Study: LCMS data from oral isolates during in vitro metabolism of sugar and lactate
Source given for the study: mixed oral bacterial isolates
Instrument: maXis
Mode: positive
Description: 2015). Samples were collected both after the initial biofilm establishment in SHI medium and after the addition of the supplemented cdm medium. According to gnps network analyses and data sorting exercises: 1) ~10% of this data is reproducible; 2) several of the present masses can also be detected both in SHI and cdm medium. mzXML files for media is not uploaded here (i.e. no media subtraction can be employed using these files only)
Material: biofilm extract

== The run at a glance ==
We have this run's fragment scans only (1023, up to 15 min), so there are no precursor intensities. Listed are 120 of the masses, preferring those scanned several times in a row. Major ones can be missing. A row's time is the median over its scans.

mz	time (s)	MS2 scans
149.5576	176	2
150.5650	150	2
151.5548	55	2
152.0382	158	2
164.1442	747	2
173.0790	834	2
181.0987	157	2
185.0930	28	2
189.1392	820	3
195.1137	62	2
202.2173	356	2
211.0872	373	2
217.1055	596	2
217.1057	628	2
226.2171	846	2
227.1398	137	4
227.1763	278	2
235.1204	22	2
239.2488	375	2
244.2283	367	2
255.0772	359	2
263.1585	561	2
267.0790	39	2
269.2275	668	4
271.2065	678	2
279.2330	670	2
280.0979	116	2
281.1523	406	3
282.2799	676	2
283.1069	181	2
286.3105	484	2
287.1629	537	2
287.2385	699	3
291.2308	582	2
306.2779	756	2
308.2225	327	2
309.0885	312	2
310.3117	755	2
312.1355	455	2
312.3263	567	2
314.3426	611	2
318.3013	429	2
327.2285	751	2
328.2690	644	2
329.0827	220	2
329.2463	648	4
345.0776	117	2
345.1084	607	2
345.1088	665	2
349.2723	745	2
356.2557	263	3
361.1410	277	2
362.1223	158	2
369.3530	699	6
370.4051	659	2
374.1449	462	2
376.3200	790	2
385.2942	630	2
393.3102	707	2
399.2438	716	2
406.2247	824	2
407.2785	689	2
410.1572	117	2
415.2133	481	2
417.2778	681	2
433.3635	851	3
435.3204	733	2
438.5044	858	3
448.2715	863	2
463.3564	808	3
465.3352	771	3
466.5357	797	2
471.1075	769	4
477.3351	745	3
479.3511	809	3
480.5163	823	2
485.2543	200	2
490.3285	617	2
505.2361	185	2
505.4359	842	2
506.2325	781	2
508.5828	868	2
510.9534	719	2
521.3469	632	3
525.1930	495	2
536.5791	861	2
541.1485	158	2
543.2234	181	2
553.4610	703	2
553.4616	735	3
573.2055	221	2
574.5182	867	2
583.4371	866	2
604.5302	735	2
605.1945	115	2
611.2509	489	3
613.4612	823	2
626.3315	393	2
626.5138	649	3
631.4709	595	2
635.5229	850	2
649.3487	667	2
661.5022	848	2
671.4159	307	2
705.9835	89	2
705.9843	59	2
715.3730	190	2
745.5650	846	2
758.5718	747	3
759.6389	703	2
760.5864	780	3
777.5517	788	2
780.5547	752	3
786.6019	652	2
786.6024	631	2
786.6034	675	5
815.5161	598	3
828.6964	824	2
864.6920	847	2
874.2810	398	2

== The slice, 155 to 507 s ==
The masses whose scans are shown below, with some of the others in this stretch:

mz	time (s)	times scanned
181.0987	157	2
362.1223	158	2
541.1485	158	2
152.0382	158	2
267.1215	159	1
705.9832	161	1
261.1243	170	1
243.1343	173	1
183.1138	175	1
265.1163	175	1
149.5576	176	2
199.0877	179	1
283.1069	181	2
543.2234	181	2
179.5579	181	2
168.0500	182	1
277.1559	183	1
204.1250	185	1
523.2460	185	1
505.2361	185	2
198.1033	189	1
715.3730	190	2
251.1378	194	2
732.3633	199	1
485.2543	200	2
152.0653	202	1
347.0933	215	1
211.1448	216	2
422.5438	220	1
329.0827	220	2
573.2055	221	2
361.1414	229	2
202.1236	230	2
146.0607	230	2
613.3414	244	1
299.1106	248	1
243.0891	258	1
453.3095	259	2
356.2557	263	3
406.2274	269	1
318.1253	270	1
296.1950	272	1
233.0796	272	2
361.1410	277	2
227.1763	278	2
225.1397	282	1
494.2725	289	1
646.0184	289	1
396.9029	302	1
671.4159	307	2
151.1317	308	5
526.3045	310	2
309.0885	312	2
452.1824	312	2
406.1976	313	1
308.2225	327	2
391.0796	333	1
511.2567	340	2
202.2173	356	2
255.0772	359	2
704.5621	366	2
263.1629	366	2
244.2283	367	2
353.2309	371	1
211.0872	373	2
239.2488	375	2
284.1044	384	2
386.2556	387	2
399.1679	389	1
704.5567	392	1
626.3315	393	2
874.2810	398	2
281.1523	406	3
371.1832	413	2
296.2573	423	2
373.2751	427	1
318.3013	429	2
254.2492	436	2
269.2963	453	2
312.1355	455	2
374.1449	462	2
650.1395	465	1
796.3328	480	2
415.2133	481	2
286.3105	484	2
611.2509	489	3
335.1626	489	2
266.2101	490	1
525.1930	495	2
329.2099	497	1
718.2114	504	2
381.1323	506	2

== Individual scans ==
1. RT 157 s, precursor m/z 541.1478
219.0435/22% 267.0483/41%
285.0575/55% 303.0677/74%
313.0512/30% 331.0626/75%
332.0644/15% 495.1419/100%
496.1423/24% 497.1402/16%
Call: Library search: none. Ranked ion formulas (unconfirmed): C26H25N2O11+ 0.18. Mass differences fit CH2O2 to 495.1419.

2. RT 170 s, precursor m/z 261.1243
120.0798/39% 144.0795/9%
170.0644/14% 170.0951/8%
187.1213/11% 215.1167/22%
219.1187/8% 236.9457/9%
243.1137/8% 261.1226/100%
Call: Ion formula probably C14H17N2O3+. Confidence 0.81.
Assigned peaks: 120.0798 = C8H10N+; 144.0795 = C10H10N+; 170.0951 = C12H12N+ (loss of C2H5NO3); 187.1213 = C12H15N2+ (loss of C2H2O3); 215.1167 = C13H15N2O+ (loss of CH2O2); 243.1137 = C14H15N2O2+ (loss of H2O); 261.1226 = precursor

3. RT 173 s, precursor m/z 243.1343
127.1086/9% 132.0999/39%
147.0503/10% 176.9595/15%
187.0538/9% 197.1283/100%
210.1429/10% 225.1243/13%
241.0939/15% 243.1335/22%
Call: Likely formula C11H18N2O4 ([M+H]+, ion C11H19N2O4+). Confidence 0.90. Likely class: Carboxylic acids and derivatives.
Assigned peaks: 132.0999 = C6H14NO2+; 197.1283 = C10H17N2O2+ (loss of CH2O2); 225.1243 = C11H17N2O3+ (loss of H2O); 243.1335 = precursor
Chance of each structure for C11H18N2O4 [M+H]+: Pyroglutamylleucine, CC(C)CC(NC(=O)C1CCC(=O)N1)C(=O)O, p=34%; PyroglutamylIsoleucine, CCC(C)C(NC(=O)C1CCC(=O)N1)C(=O)O, p=12%; none of these, p=54%

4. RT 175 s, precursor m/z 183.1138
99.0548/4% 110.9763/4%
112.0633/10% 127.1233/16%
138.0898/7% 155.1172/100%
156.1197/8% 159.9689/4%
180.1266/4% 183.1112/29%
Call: Composition C9H15N2O2+; not identified further. This scan alone may not settle the call. Confidence 0.97.
Assigned peaks: 127.1233 = C7H15N2+ (loss of C2O2); 138.0898 = C8H12NO+ (loss of CH3NO); 155.1172 = C8H15N2O+ (loss of CO); 183.1112 = precursor

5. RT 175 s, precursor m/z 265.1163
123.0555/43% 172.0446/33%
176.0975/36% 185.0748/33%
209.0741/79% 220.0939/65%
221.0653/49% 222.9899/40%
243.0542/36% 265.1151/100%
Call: Elutes with scan 3, and the two masses fit one molecule, C11H18N2O4, as [M+H]+ there and [M+Na]+ here. That would make the ion C11H18N2NaO4+.

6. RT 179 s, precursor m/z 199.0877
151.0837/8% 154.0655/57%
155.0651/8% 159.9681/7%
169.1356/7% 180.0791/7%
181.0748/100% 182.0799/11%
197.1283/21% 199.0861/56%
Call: Likely formula C12H10N2O ([M+H]+, ion C12H11N2O+). Confidence 0.82.
Assigned peaks: 154.0655 = C11H8N+ (loss of CH3NO); 181.0748 = C12H9N2+ (loss of H2O); 199.0861 = precursor

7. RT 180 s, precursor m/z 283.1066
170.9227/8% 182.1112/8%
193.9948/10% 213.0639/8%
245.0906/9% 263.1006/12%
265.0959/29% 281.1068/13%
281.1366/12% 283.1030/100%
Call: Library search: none. Formula: undetermined. Mass differences fit H2O to 265.0959, HF to 263.1006.

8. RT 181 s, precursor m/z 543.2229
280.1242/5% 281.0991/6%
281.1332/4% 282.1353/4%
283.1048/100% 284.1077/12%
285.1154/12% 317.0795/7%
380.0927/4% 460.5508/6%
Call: Composition C28H32N4NaO6+; not identified further. This scan alone may not settle the call. Confidence 0.94.

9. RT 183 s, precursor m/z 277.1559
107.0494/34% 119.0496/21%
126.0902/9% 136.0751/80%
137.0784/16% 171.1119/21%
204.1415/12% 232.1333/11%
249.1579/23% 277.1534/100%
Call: Tentatively Cyclo(Tyr-Leu), CC(C)CC1NC(=O)C(Cc2ccc(O)cc2)NC1=O or a related isomer (C15H20N2O3, [M+H]+). Confidence 0.56.
Assigned peaks: 107.0494 = C7H7O+; 119.0496 = C8H7O+; 126.0902 = C7H12NO+; 136.0751 = C8H10NO+; 171.1119 = C8H15N2O2+; 232.1333 = C14H18NO2+ (loss of CH3NO); 249.1579 = C14H21N2O2+ (loss of CO)

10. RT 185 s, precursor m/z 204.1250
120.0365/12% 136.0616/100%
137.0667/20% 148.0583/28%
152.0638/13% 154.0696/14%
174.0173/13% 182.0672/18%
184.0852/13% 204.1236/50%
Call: Ion formula probably C10H14N5+.

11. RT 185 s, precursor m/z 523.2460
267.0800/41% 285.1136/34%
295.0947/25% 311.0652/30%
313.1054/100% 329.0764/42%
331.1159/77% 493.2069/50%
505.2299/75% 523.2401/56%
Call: Ion formula probably C29H35N2O7+. Confidence 0.53.
Assigned peaks: 267.0800 = C20H11O+; 285.1136 = C17H17O4+; 311.0652 = C16H11N2O5+; 329.0764 = C16H13N2O6+; 331.1159 = C18H19O6+; 505.2299 = C29H33N2O6+ (loss of H2O); 523.2401 = precursor

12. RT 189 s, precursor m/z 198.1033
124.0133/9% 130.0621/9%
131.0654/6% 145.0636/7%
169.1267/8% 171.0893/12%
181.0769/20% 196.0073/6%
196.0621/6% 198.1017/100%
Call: Ion formula probably C12H12N3+.

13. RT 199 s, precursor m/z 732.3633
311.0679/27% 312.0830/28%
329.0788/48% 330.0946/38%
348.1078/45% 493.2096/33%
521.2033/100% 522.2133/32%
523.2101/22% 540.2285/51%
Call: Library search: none. Ranked ion formulas (unconfirmed): C38H54NO13+ 0.12.

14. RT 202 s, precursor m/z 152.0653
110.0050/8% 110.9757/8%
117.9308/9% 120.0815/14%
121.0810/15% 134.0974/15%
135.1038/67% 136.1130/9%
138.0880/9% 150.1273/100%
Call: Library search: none. Formula: undetermined.

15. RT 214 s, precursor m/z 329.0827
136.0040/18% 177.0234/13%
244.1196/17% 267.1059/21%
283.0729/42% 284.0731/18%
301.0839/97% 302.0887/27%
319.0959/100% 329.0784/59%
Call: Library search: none. Formula: undetermined. Mass differences fit CO to 301.0839, CH2O2 to 283.0729.

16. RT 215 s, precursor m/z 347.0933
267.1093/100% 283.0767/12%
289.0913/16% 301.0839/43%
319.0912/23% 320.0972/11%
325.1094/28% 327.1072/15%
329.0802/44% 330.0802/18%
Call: Ion formula probably C21H15O5+. This scan alone may not settle the call. Much of the strong signal is not assigned to this ion.

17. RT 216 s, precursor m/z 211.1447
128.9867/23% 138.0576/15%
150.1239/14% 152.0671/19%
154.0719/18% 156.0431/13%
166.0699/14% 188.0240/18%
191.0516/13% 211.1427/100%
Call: Ion formula probably C11H19N2O2+. This scan alone may not settle the call. Much of the strong signal is not assigned to this ion.

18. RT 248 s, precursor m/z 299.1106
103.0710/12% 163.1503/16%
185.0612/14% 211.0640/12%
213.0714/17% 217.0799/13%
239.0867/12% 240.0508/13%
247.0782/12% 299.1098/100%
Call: Ion formula probably C12H20NaO7+. This spectrum alone may not be enough to confirm it. Much of the strong signal is not assigned to this ion.

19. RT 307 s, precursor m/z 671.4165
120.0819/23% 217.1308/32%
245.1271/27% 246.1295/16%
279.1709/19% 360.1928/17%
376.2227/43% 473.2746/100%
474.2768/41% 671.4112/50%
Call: Ion formula probably C35H55N6O7+. Confidence 0.57.
Assigned peaks: 120.0819 = C8H10N+; 245.1271 = C14H17N2O2+; 246.1295 = C18H16N+; 671.4112 = precursor
Chance of each structure for C35H54N6O7 [M+H]+: CC(C)CC(NC(=O)C(Cc1ccccc1)NC(=O)C1CCCN1C(=O)C1CCCN1C(=O)C(NC(=O)C(N)C(C)C)C(C)C)C(=O)O, p=19%; none of these, p=81%

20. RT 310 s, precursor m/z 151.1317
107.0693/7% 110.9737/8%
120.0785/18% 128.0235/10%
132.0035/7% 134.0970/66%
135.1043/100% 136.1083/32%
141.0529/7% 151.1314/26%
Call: Ion formula probably C10H16N+. What was isolated is the M+1 isotope of that ion. Confidence 0.84.

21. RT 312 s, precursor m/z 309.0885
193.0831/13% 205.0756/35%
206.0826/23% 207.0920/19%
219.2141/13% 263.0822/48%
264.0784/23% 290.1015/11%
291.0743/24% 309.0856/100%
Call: Ion formula probably C17H13N2O4+.

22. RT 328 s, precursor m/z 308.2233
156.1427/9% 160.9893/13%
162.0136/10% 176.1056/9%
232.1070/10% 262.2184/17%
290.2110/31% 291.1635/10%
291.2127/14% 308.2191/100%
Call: Ion formula probably C18H30NO3+.

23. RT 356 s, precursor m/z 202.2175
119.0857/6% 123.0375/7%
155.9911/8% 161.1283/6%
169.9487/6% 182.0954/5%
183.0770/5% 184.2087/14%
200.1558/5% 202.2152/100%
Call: Ion formula probably C12H28NO+. This scan alone may not settle the call.

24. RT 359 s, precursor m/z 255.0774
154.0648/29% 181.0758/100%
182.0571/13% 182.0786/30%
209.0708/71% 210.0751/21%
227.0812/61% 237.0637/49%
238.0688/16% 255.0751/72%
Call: Likely formula C14H10N2O3 ([M+H]+, ion C14H11N2O3+). This scan alone may not settle the call. Confidence 0.84.
Assigned peaks: 154.0648 = C11H8N+; 181.0758 = C12H9N2+ (loss of C2H2O3); 209.0708 = C13H9N2O+ (loss of CH2O2); 227.0812 = C13H11N2O2+ (loss of CO); 237.0637 = C14H9N2O2+ (loss of H2O); 255.0751 = precursor

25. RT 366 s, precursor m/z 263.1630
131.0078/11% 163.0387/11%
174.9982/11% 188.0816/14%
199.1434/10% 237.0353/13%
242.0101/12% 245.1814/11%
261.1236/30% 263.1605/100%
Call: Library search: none. Formula: undetermined. Mass differences fit CH2O2 + H2O to 199.1434.

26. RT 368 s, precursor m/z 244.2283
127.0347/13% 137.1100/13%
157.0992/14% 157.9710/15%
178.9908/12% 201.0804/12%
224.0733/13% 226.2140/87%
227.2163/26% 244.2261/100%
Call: Ion formula probably C14H30NO2+. Much of the strong signal is not assigned to this ion.

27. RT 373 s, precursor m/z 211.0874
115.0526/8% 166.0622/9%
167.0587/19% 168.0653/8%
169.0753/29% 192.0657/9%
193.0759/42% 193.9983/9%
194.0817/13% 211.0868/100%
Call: Likely formula C13H10N2O ([M+H]+, ion C13H11N2O+). Confidence 0.78.
Assigned peaks: 115.0526 = C9H7+ (loss of C4H4N2O); 167.0587 = C11H7N2+ (loss of C2H4O); 169.0753 = C11H9N2+ (loss of C2H2O); 193.0759 = C13H9N2+ (loss of H2O); 211.0868 = precursor
Chance of each structure for C13H10N2O [M+H]+: 1-acetyl beta carboline, CC(=O)c1nccc2c1[nH]c1ccccc12, p=21%; none of these, p=79%

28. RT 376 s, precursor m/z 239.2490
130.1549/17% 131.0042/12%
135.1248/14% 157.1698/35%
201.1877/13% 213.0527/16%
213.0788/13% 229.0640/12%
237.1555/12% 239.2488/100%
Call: Composition C15H31N2+; not identified further. This scan alone may not settle the call. Much of the strong signal is not assigned to this ion.

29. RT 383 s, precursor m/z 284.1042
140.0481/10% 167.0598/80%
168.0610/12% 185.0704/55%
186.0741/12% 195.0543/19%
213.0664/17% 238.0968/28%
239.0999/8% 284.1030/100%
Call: Likely formula C15H13N3O3 ([M+H]+, ion C15H14N3O3+). Confidence 0.95.
Assigned peaks: 140.0481 = C10H6N+; 167.0598 = C11H7N2+; 185.0704 = C11H9N2O+ (loss of C4H5NO2); 195.0543 = C12H7N2O+ (loss of C3H7NO2); 213.0664 = C12H9N2O2+ (loss of C3H5NO); 238.0968 = C14H12N3O+ (loss of CH2O2); 284.1030 = precursor
Chance of each structure for C15H13N3O3 [M+H]+: 2-(9H-pyrido[3,4-b]indole-3-carbonylamino)propanoic acid, CC(NC(=O)c1cc2c(cn1)[nH]c1ccccc12)C(=O)O, p=51%; CC(NC(=O)c1nccc2c1[nH]c1ccccc12)C(=O)O (in silico), p=8%; none of these, p=41%

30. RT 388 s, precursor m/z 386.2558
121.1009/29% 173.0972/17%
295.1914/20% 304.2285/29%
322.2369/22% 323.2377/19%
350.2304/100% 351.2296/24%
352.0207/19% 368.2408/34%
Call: Ion formula probably C20H36NO6+. Much of the strong signal is not assigned to this ion.

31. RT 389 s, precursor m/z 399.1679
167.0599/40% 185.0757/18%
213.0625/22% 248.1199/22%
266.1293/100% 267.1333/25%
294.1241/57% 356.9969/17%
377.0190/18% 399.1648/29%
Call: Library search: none. Ranked ion formulas (unconfirmed): C20H23N4O5+ 0.08.

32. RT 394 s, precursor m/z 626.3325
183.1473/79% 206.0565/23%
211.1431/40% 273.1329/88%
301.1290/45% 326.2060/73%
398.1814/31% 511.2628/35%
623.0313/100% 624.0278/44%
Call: Likely formula C31H43N7O7 ([M+H]+, ion C31H44N7O7+). Confidence 0.95.
Assigned peaks: 206.0565 = C9H8N3O3+; 211.1431 = C11H19N2O2+

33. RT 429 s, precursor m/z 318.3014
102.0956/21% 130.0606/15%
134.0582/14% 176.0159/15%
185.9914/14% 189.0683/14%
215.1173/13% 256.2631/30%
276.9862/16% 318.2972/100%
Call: Ion formula probably C18H40NO3+. Much of the strong signal is not assigned to this ion.

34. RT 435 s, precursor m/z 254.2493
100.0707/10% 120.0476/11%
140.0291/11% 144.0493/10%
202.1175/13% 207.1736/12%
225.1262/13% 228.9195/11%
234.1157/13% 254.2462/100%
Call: Composition C16H32NO+; not identified further. Another ion of the same compound would help confirm this. Much of the strong signal is not assigned to this ion.

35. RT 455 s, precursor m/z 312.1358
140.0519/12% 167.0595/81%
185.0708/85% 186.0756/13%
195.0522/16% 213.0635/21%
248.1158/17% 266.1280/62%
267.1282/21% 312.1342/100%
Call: [M+H]+ of C17H17N3O3; best candidate, uncertain: CC(C)C(NC(=O)c1cc2c(cn1)[nH]c1ccccc12)C(=O)O. Confidence 0.55.
Assigned peaks: 167.0595 = C11H7N2+; 185.0708 = C11H9N2O+; 213.0635 = C12H9N2O2+ (loss of C5H9NO); 248.1158 = C16H14N3+ (loss of CH2O2 + H2O); 266.1280 = C16H16N3O+ (loss of CH2O2); 312.1342 = precursor
Chance of each structure for C17H17N3O3 [M+H]+: CC(C)C(NC(=O)c1cc2c(cn1)[nH]c1ccccc12)C(=O)O, p=55%; CC(C)C(NC(=O)c1nccc2c1[nH]c1ccccc12)C(=O)O (in silico), p=5%; none of these, p=40%

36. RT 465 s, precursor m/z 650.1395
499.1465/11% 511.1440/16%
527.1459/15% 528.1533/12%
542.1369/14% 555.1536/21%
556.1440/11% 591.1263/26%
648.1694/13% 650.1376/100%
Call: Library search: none. Ranked ion formulas (unconfirmed): C20H34N3O17P2+ 0.23; C25H32NO17S+ 0.15.

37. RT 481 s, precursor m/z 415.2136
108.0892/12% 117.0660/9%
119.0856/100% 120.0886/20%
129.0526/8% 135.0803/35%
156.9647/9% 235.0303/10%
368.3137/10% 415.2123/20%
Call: Likely formula C24H30O6 ([M+H]+, ion C24H31O6+). Confidence 0.80.
Assigned peaks: 119.0856 = C9H11+; 129.0526 = C6H9O3+; 135.0803 = C9H11O+; 415.2123 = precursor

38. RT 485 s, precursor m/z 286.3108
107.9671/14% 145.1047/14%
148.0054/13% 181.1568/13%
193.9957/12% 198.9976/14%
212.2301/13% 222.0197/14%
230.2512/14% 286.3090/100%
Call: Ion formula probably C18H40NO+. This scan alone may not settle the call. Much of the strong signal is not assigned to this ion.

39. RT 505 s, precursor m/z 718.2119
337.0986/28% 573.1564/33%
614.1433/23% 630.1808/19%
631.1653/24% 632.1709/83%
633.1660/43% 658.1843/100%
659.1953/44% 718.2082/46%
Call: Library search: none. Formula: undetermined. Mass differences fit C2H4O2 to 658.1843.

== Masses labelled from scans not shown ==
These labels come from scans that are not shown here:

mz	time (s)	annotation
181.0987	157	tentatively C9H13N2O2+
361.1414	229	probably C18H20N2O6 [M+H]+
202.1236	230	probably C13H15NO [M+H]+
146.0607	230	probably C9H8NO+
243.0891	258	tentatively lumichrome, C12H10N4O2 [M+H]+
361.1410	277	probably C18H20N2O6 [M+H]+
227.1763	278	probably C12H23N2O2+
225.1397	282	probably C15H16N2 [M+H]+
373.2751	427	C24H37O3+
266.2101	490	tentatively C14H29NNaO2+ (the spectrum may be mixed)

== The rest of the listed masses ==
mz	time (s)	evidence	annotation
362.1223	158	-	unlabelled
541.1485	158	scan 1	unlabelled
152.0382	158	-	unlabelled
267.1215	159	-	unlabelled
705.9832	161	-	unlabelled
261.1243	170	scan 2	tentatively C14H17N2O3+
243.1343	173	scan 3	probably C11H18N2O4 [M+H]+
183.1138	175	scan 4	probably C9H15N2O2+
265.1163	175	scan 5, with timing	probably [M+Na]+ of the molecule that gives 243.1343 (C11H18N2O4)
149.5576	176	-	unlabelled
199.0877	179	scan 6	probably C12H10N2O [M+H]+
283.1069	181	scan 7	unlabelled
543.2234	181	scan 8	probably C28H32N4NaO6+
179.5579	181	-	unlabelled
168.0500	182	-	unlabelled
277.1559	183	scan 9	tentatively Cyclo(Tyr-Leu) or an isomer, C15H20N2O3 [M+H]+
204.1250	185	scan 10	tentatively C10H14N5+
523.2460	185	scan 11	tentatively C29H35N2O7+
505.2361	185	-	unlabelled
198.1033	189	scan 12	tentatively C12H12N3+
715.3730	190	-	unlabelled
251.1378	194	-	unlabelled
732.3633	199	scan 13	unlabelled
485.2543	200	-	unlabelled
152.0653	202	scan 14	unlabelled
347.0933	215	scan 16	tentatively C21H15O5+ (the spectrum may be mixed)
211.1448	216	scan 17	tentatively C11H19N2O2+ (the spectrum may be mixed)
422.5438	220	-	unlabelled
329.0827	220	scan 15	unlabelled
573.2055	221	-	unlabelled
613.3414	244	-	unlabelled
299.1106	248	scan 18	tentatively C12H20NaO7+ (the spectrum may be mixed)
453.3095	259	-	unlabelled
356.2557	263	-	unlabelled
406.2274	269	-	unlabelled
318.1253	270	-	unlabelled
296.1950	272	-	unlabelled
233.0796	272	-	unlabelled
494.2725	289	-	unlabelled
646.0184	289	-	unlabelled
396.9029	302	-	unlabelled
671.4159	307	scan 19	tentatively C35H55N6O7+
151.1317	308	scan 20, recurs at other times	perhaps an isotope peak of C10H16N+ (perhaps background, or a peak's tail)
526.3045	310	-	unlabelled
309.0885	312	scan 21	tentatively C17H13N2O4+
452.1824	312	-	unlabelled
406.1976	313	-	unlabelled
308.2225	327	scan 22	tentatively C18H30NO3+
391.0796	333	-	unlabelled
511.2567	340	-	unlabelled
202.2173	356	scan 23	tentatively C12H28NO+
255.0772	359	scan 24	probably C14H10N2O3 [M+H]+
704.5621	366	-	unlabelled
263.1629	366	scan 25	unlabelled
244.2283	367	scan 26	tentatively C14H30NO2+ (the spectrum may be mixed)
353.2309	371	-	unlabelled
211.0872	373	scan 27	probably C13H10N2O [M+H]+
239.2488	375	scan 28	probably C15H31N2+ (the spectrum may be mixed)
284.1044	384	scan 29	probably C15H13N3O3 [M+H]+
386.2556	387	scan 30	tentatively C20H36NO6+ (the spectrum may be mixed)
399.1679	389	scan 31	unlabelled
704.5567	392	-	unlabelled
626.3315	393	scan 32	probably C31H43N7O7 [M+H]+
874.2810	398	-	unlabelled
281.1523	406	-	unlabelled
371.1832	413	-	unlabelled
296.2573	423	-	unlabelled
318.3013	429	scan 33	tentatively C18H40NO3+ (the spectrum may be mixed)
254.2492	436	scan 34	probably C16H32NO+ (the spectrum may be mixed)
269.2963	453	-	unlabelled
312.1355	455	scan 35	tentatively CC(C)C(NC(=O)c1cc2c(cn1)[nH]c1ccccc12)C(=O)O, C17H17N3O3 [M+H]+
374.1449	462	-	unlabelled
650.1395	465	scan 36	unlabelled
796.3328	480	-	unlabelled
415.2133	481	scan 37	probably C24H30O6 [M+H]+
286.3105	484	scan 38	tentatively C18H40NO+ (the spectrum may be mixed)
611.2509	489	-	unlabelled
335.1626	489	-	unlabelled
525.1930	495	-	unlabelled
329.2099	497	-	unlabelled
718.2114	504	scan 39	unlabelled
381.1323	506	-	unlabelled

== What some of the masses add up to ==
- At 173 s, 2 masses probably come from one molecule, C11H18N2O4: 243.1343 [M+H]+ and 265.1163 [M+Na]+.